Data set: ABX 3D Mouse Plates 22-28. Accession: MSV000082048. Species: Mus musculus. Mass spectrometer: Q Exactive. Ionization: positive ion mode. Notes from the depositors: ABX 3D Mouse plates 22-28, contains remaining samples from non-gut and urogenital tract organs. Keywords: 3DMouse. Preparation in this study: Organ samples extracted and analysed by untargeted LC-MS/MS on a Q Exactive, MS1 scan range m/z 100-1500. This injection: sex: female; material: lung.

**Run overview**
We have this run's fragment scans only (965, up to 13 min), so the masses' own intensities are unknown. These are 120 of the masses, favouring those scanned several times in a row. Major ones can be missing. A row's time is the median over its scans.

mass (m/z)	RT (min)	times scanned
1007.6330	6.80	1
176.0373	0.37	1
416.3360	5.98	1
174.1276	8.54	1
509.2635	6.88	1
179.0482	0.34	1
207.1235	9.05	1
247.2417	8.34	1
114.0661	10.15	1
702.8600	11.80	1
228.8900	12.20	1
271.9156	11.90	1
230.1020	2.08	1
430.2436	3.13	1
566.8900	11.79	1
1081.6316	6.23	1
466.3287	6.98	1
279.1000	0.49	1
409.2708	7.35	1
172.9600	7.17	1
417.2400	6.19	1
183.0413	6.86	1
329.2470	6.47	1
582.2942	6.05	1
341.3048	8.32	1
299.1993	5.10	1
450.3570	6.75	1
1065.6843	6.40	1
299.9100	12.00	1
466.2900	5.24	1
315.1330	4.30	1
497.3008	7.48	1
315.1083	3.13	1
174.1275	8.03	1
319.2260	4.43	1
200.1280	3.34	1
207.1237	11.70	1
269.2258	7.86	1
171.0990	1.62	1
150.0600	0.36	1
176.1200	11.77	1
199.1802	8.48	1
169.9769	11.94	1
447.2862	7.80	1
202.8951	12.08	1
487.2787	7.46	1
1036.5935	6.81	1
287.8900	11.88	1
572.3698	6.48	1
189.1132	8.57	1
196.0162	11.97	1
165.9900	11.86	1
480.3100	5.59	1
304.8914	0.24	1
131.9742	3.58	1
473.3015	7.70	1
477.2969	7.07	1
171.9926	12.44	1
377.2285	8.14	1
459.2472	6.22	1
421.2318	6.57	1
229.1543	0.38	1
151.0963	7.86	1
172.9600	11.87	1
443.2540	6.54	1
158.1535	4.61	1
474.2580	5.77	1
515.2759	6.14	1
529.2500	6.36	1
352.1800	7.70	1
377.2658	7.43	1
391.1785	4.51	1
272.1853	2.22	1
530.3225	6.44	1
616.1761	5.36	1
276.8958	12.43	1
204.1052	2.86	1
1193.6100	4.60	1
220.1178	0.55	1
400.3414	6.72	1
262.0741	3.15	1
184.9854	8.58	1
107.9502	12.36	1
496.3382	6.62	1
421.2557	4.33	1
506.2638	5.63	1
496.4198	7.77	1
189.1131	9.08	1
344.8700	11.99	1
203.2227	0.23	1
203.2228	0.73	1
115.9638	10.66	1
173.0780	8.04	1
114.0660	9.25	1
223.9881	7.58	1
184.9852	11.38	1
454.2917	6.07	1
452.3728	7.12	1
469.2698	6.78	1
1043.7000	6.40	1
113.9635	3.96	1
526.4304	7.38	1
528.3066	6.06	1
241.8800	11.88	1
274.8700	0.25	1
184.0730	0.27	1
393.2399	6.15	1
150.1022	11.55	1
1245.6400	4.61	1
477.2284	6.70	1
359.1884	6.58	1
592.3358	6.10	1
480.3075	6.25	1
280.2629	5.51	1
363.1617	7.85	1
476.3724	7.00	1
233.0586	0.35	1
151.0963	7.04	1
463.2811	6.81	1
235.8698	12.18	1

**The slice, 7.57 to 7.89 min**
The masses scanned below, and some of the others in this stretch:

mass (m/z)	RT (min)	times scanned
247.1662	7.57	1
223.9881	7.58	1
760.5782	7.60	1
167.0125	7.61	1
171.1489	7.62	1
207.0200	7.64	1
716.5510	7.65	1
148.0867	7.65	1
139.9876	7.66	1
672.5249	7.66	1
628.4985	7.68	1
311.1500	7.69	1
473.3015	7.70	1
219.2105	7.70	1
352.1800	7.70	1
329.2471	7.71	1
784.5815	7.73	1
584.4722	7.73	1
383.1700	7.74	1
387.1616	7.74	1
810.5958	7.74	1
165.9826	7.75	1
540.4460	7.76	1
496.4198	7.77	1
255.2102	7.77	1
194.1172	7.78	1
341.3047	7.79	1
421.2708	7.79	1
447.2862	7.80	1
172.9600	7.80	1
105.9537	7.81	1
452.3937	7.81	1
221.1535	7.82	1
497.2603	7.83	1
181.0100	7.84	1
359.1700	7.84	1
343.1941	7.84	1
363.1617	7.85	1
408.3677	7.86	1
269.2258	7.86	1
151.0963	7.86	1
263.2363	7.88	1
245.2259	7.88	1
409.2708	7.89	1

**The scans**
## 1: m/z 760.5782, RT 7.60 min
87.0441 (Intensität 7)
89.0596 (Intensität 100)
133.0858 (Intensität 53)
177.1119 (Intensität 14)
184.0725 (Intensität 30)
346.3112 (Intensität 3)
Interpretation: Small ions: 133.0858 C6H13O3+, 89.0596 C4H9O2+, 87.0441 C4H7O2+. Commonly read as 133.0858 (polyethylene glycol unit), 89.0596 (polyethylene glycol unit), though other structures fit. No formula scored well. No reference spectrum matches.

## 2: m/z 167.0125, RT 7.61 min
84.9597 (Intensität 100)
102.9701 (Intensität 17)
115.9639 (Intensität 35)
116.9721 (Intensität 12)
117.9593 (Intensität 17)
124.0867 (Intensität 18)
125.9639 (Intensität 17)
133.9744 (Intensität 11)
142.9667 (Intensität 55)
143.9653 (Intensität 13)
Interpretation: Likely inorganic or metal-containing ion. (p = 0.80)

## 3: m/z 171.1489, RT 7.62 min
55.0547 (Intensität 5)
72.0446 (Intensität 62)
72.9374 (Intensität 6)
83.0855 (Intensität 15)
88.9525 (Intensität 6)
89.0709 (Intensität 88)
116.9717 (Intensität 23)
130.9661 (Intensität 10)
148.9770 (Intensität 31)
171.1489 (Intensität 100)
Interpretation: [M+H]+ of C9H18N2O; best candidate, uncertain: 3-Cyclohexyl-1,1-dimethylurea, CN(C)C(=O)NC1CCCCC1. (p = 0.58).
Peaks:
55.0547: C4H7+ loss of C5H12N2O
72.0446: C3H6NO+ loss of C6H13N
83.0855: C6H11+ loss of C3H8N2O
89.0709: C3H9N2O+ loss of C6H10
171.1489: C9H19N2O+ precursor
Structure candidates for C9H18N2O [M+H]+, most likely first:
3-Cyclohexyl-1,1-dimethylurea, CN(C)C(=O)NC1CCCCC1 58%
other 42%

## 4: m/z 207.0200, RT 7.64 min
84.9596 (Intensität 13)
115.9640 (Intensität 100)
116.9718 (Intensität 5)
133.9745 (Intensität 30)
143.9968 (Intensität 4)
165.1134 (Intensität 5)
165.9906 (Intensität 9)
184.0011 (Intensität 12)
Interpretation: Likely inorganic or metal-containing ion. This scan alone may not settle the call. (p = 0.70)

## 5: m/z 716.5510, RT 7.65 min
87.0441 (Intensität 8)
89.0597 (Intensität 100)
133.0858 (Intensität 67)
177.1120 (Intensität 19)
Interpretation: Ion C36H78NO12+, likely [M+NH4]+ of C36H74O12; structure open. (p = 0.76).
Peaks:
87.0441: C4H7O2+
89.0597: C4H9O2+
133.0858: C6H13O3+
177.1120: C8H17O4+
Structure candidates for C36H74O12 [M+NH4]+, most likely first:
CCCCCCCCCCCCCCOCCOCCOCCOCCOCCOCCOCCOCCOCCOCCOCCO 46%
other 54%

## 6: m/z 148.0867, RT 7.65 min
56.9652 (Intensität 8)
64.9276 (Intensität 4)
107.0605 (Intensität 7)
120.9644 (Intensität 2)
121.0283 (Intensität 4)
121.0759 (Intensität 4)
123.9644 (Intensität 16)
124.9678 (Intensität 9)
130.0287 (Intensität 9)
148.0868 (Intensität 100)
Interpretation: Tentative composition C8H10N3+.

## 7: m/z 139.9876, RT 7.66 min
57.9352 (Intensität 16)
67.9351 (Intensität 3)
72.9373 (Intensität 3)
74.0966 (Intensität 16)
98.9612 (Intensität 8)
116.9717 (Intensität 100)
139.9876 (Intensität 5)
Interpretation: Likely inorganic or metal-containing ion. (p = 0.80)

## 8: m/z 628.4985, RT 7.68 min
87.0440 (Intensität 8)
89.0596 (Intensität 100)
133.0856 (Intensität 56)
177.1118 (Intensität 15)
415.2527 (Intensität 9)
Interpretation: [M+NH4]+ of C32H66O10; a weak lead is CCCCCCCCCCCCCCOCCOCCOCCOCCOCCOCCOCCOCCOCCO or something close to it. (p = 0.66).
Peaks:
87.0440: C4H7O2+
89.0596: C4H9O2+
133.0856: C6H13O3+
177.1118: C8H17O4+
415.2527: C18H39O10+

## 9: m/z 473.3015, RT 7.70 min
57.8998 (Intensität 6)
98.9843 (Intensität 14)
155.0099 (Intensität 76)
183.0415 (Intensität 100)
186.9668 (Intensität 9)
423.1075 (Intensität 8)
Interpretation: Ranked ion formulas (unconfirmed): C25H46O6P+ 0.58. The first would be C25H45O6P as [M+H]+. If C25H46O6P+: assigned product ions: 183.0415 C5H12O5P+, 155.0099 C3H8O5P+, 98.9843 H4O4P+. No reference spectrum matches.

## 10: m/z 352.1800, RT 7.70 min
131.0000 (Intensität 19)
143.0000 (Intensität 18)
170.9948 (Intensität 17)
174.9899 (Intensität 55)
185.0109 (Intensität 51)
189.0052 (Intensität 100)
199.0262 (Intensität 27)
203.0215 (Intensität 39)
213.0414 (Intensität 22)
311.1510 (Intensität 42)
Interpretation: Likely metal adduct ion. (p = 0.76)

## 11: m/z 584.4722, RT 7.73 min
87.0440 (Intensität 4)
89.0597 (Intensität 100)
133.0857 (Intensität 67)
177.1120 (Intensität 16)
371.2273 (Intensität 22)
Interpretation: [M+NH4]+ of C30H62O9; a weak lead is CCCCCCCCCCCCCCOCCOCCOCCOCCOCCOCCOCCOCCO or something close to it. (p = 0.60).
Peaks:
89.0597: C4H9O2+
133.0857: C6H13O3+
177.1120: C8H17O4+
371.2273: C16H35O9+

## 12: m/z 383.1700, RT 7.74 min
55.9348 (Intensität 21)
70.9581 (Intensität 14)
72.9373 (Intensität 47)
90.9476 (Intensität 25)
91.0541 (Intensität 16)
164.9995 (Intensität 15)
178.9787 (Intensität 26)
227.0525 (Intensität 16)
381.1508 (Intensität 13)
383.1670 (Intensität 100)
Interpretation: Reads as iron adduct ion (FeC13H33N3O6+). (p = 0.82)

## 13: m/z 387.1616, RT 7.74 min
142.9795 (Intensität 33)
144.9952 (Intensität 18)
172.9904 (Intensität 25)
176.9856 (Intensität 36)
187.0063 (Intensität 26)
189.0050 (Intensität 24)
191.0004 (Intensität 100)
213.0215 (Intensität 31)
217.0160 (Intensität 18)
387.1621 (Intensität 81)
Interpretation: Reads as calcium adduct ion (CaC16H31N2O4S+). (p = 0.79)

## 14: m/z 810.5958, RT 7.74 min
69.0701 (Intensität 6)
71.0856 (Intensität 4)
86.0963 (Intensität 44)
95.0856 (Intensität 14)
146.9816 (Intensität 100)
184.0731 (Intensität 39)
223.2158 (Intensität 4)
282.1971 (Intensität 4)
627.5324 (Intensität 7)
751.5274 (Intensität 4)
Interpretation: Tentative composition C46H85NO8P+. This scan alone may not settle the call. Much of the strong signal is not assigned to this ion.

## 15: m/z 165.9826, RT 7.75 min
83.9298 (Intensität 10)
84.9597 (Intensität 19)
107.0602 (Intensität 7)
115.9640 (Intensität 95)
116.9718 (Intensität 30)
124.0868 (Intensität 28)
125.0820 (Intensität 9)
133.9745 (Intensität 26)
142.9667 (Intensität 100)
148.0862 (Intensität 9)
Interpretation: Likely inorganic or metal-containing ion. (p = 0.80)

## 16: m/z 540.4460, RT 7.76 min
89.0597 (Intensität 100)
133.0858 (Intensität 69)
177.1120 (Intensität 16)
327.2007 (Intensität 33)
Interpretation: [M+NH4]+ of C28H58O8; a weak lead is CCCCCCCCCCCCCCOCCOCCOCCOCCOCCOCCOCCO or something close to it. (p = 0.61).
Peaks:
327.2007: C14H31O8+

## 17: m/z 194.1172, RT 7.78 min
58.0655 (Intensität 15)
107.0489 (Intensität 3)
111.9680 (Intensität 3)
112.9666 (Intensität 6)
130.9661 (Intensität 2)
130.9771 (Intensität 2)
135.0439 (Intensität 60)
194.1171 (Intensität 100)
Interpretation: [M]+ of C11H16NO2; best candidate, uncertain: (4-carboxyphenyl)methyl-trimethylazanium, C[N+](C)(C)Cc1ccc(C(=O)O)cc1. (p = 0.57).
Peaks:
58.0655: C3H8N+ loss of C8H8O2
107.0489: C7H7O+ loss of C4H9NO
135.0439: C8H7O2+ loss of C3H9N
194.1171: C11H16NO2+ precursor
Structure candidates for C11H16NO2 [M]+, most likely first:
(4-carboxyphenyl)methyl-trimethylazanium, C[N+](C)(C)Cc1ccc(C(=O)O)cc1 57%
(3-carboxyphenyl)methyl-trimethylazanium, C[N+](C)(C)Cc1cccc(C(=O)O)c1 6%
other 37%

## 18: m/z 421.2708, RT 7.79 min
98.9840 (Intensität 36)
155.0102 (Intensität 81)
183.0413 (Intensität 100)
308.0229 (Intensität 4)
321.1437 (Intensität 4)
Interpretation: Tentative composition C21H42O6P+. (p = 0.58).
Peaks:
98.9840: H4O4P+
155.0102: C3H8O5P+
183.0413: C5H12O5P+

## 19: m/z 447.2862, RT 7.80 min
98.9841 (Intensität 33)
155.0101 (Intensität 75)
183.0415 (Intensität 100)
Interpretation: Ranked ion formulas (unconfirmed): C23H44O6P+ 0.44. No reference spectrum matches.

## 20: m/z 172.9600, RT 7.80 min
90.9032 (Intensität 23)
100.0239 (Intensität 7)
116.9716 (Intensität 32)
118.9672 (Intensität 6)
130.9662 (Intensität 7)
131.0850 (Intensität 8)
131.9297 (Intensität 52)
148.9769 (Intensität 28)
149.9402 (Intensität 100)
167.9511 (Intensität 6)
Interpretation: Likely inorganic or metal-containing ion. (p = 0.80)

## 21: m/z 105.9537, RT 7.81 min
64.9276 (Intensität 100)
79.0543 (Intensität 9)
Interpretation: Likely inorganic or metal-containing ion. (p = 0.80)

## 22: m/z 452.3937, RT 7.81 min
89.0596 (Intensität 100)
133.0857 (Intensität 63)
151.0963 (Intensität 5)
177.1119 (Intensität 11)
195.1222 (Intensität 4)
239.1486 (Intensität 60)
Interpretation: Likely CCCCCCCCCCCCCCOCCOCCOCCOCCOCCO or a close isomer (C24H50O6, [M+NH4]+). (p = 0.75). Likely class: Organooxygen compounds.
Peaks:
151.0963: C6H15O4+
239.1486: C10H23O6+

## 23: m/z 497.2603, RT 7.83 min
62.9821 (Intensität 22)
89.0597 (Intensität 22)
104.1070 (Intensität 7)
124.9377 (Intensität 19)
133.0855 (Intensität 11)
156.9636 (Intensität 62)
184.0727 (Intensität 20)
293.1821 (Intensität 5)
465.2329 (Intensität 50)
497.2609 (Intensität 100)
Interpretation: Small ions: 133.0855 C6H13O3+, 104.1070 C5H14NO+, 89.0597 C4H9O2+. Commonly read as 133.0855 (polyethylene glycol unit), 89.0597 (polyethylene glycol unit), though other structures fit. No formula scored well. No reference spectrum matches.

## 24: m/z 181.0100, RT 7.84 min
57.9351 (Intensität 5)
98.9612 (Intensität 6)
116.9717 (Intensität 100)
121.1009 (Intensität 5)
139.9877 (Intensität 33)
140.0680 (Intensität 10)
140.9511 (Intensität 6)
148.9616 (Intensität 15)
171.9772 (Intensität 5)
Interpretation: Likely inorganic or metal-containing ion. (p = 0.80)

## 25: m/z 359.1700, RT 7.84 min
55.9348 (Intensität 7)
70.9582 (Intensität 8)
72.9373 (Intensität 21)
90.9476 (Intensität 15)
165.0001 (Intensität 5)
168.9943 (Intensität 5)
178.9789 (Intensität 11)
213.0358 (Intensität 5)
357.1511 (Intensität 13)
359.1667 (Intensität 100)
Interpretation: Reads as iron adduct ion (FeC17H35O2S+). (p = 0.81)

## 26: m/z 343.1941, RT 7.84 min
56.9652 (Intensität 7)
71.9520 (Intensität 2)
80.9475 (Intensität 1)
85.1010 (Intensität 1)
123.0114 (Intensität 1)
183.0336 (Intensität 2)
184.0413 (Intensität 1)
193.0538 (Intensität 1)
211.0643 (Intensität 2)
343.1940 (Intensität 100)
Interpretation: Small ions: 85.1010 C6H13+. No formula scored well. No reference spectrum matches.

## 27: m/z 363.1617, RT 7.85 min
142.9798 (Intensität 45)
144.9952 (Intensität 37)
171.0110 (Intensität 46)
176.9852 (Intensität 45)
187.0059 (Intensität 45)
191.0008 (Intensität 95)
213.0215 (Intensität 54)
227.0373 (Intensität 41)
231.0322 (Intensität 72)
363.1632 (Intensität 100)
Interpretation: Ranked ion formulas (unconfirmed): C20H25ClFN2O+ 0.22. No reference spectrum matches.

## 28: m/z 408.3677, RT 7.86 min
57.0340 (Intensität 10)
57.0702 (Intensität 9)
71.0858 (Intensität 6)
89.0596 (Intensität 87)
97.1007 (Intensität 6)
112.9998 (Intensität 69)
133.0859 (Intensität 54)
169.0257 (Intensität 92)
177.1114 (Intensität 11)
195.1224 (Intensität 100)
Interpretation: Tentative composition C22H50NO5+. (p = 0.66).
Peaks:
57.0340: C3H5O+
57.0702: C4H9+
71.0858: C5H11+
97.1007: C7H13+
195.1224: C8H19O5+
Structure candidates for C22H46O5 [M+NH4]+, most likely first:
2-[2-[2-(2-tetradecoxyethoxy)ethoxy]ethoxy]ethanol, CCCCCCCCCCCCCCOCCOCCOCCOCCO 28%
CCCCCCCCCCCCC(C)OCCOCCOCCOCCO (in silico) 3%
other 69%

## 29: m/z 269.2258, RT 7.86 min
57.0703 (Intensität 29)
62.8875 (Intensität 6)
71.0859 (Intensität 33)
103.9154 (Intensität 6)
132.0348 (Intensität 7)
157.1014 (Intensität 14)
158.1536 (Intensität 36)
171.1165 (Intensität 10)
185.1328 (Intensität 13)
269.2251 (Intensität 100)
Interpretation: Ion formula C20H29+; adduct and structure open. (p = 0.99).
Peaks:
57.0703: C4H9+
71.0859: C5H11+ loss of C15H18
157.1014: C12H13+ loss of C8H16
171.1165: C13H15+ loss of C7H14
185.1328: C14H17+ loss of C6H12
269.2251: C20H29+ precursor

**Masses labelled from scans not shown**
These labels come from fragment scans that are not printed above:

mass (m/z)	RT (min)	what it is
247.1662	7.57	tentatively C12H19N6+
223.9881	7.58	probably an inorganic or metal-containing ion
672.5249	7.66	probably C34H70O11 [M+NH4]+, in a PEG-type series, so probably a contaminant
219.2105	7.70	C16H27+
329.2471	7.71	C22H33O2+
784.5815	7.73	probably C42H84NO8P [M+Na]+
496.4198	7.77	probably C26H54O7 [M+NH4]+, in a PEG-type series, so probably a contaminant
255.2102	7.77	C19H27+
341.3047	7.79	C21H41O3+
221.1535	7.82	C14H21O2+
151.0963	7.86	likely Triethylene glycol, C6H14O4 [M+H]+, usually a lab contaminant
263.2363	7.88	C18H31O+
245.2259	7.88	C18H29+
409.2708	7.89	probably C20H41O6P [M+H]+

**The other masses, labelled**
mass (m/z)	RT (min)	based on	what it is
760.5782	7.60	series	probably a PEG-type polymer or detergent, one of a series with steps of C2H4O
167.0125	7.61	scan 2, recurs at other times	probably an inorganic or metal-containing ion (perhaps background, or a peak's tail)
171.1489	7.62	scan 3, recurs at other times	tentatively 3-Cyclohexyl-1,1-dimethylurea, C9H18N2O [M+H]+ (perhaps background, or a peak's tail)
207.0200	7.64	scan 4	probably an inorganic or metal-containing ion
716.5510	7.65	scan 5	probably C36H74O12 [M+NH4]+, in a PEG-type series, so probably a contaminant
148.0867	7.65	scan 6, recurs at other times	tentatively C8H10N3+ (perhaps background, or a peak's tail)
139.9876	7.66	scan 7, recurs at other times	probably an inorganic or metal-containing ion (perhaps background, or a peak's tail)
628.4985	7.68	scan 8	tentatively CCCCCCCCCCCCCCOCCOCCOCCOCCOCCOCCOCCOCCOCCO or an isomer, C32H66O10 [M+NH4]+, usually a lab contaminant
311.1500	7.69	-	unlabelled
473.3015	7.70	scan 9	unlabelled
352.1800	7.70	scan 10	probably a metal adduct ion
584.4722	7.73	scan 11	tentatively CCCCCCCCCCCCCCOCCOCCOCCOCCOCCOCCOCCOCCO or an isomer, C30H62O9 [M+NH4]+, usually a lab contaminant
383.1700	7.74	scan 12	probably an iron adduct ion
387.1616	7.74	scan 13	probably a calcium adduct ion
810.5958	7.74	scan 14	tentatively C46H85NO8P+ (the spectrum may be mixed)
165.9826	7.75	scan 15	probably an inorganic or metal-containing ion
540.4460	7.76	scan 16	tentatively CCCCCCCCCCCCCCOCCOCCOCCOCCOCCOCCOCCO or an isomer, C28H58O8 [M+NH4]+, usually a lab contaminant
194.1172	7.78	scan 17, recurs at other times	tentatively (4-carboxyphenyl)methyl-trimethylazanium, C11H16NO2 [M]+, usually a lab contaminant (perhaps background, or a peak's tail)
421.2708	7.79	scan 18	tentatively C21H42O6P+
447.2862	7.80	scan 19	unlabelled
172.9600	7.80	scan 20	probably an inorganic or metal-containing ion
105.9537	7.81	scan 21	probably an inorganic or metal-containing ion
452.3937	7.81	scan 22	likely CCCCCCCCCCCCCCOCCOCCOCCOCCOCCO or an isomer, C24H50O6 [M+NH4]+, usually a lab contaminant
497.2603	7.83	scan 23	unlabelled
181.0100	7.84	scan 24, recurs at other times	probably an inorganic or metal-containing ion (perhaps background, or a peak's tail)
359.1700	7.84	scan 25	probably an iron adduct ion
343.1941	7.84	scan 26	unlabelled
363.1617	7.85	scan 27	unlabelled
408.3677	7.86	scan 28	tentatively C22H50NO5+, in a PEG-type series, so probably a contaminant
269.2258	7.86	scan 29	C20H29+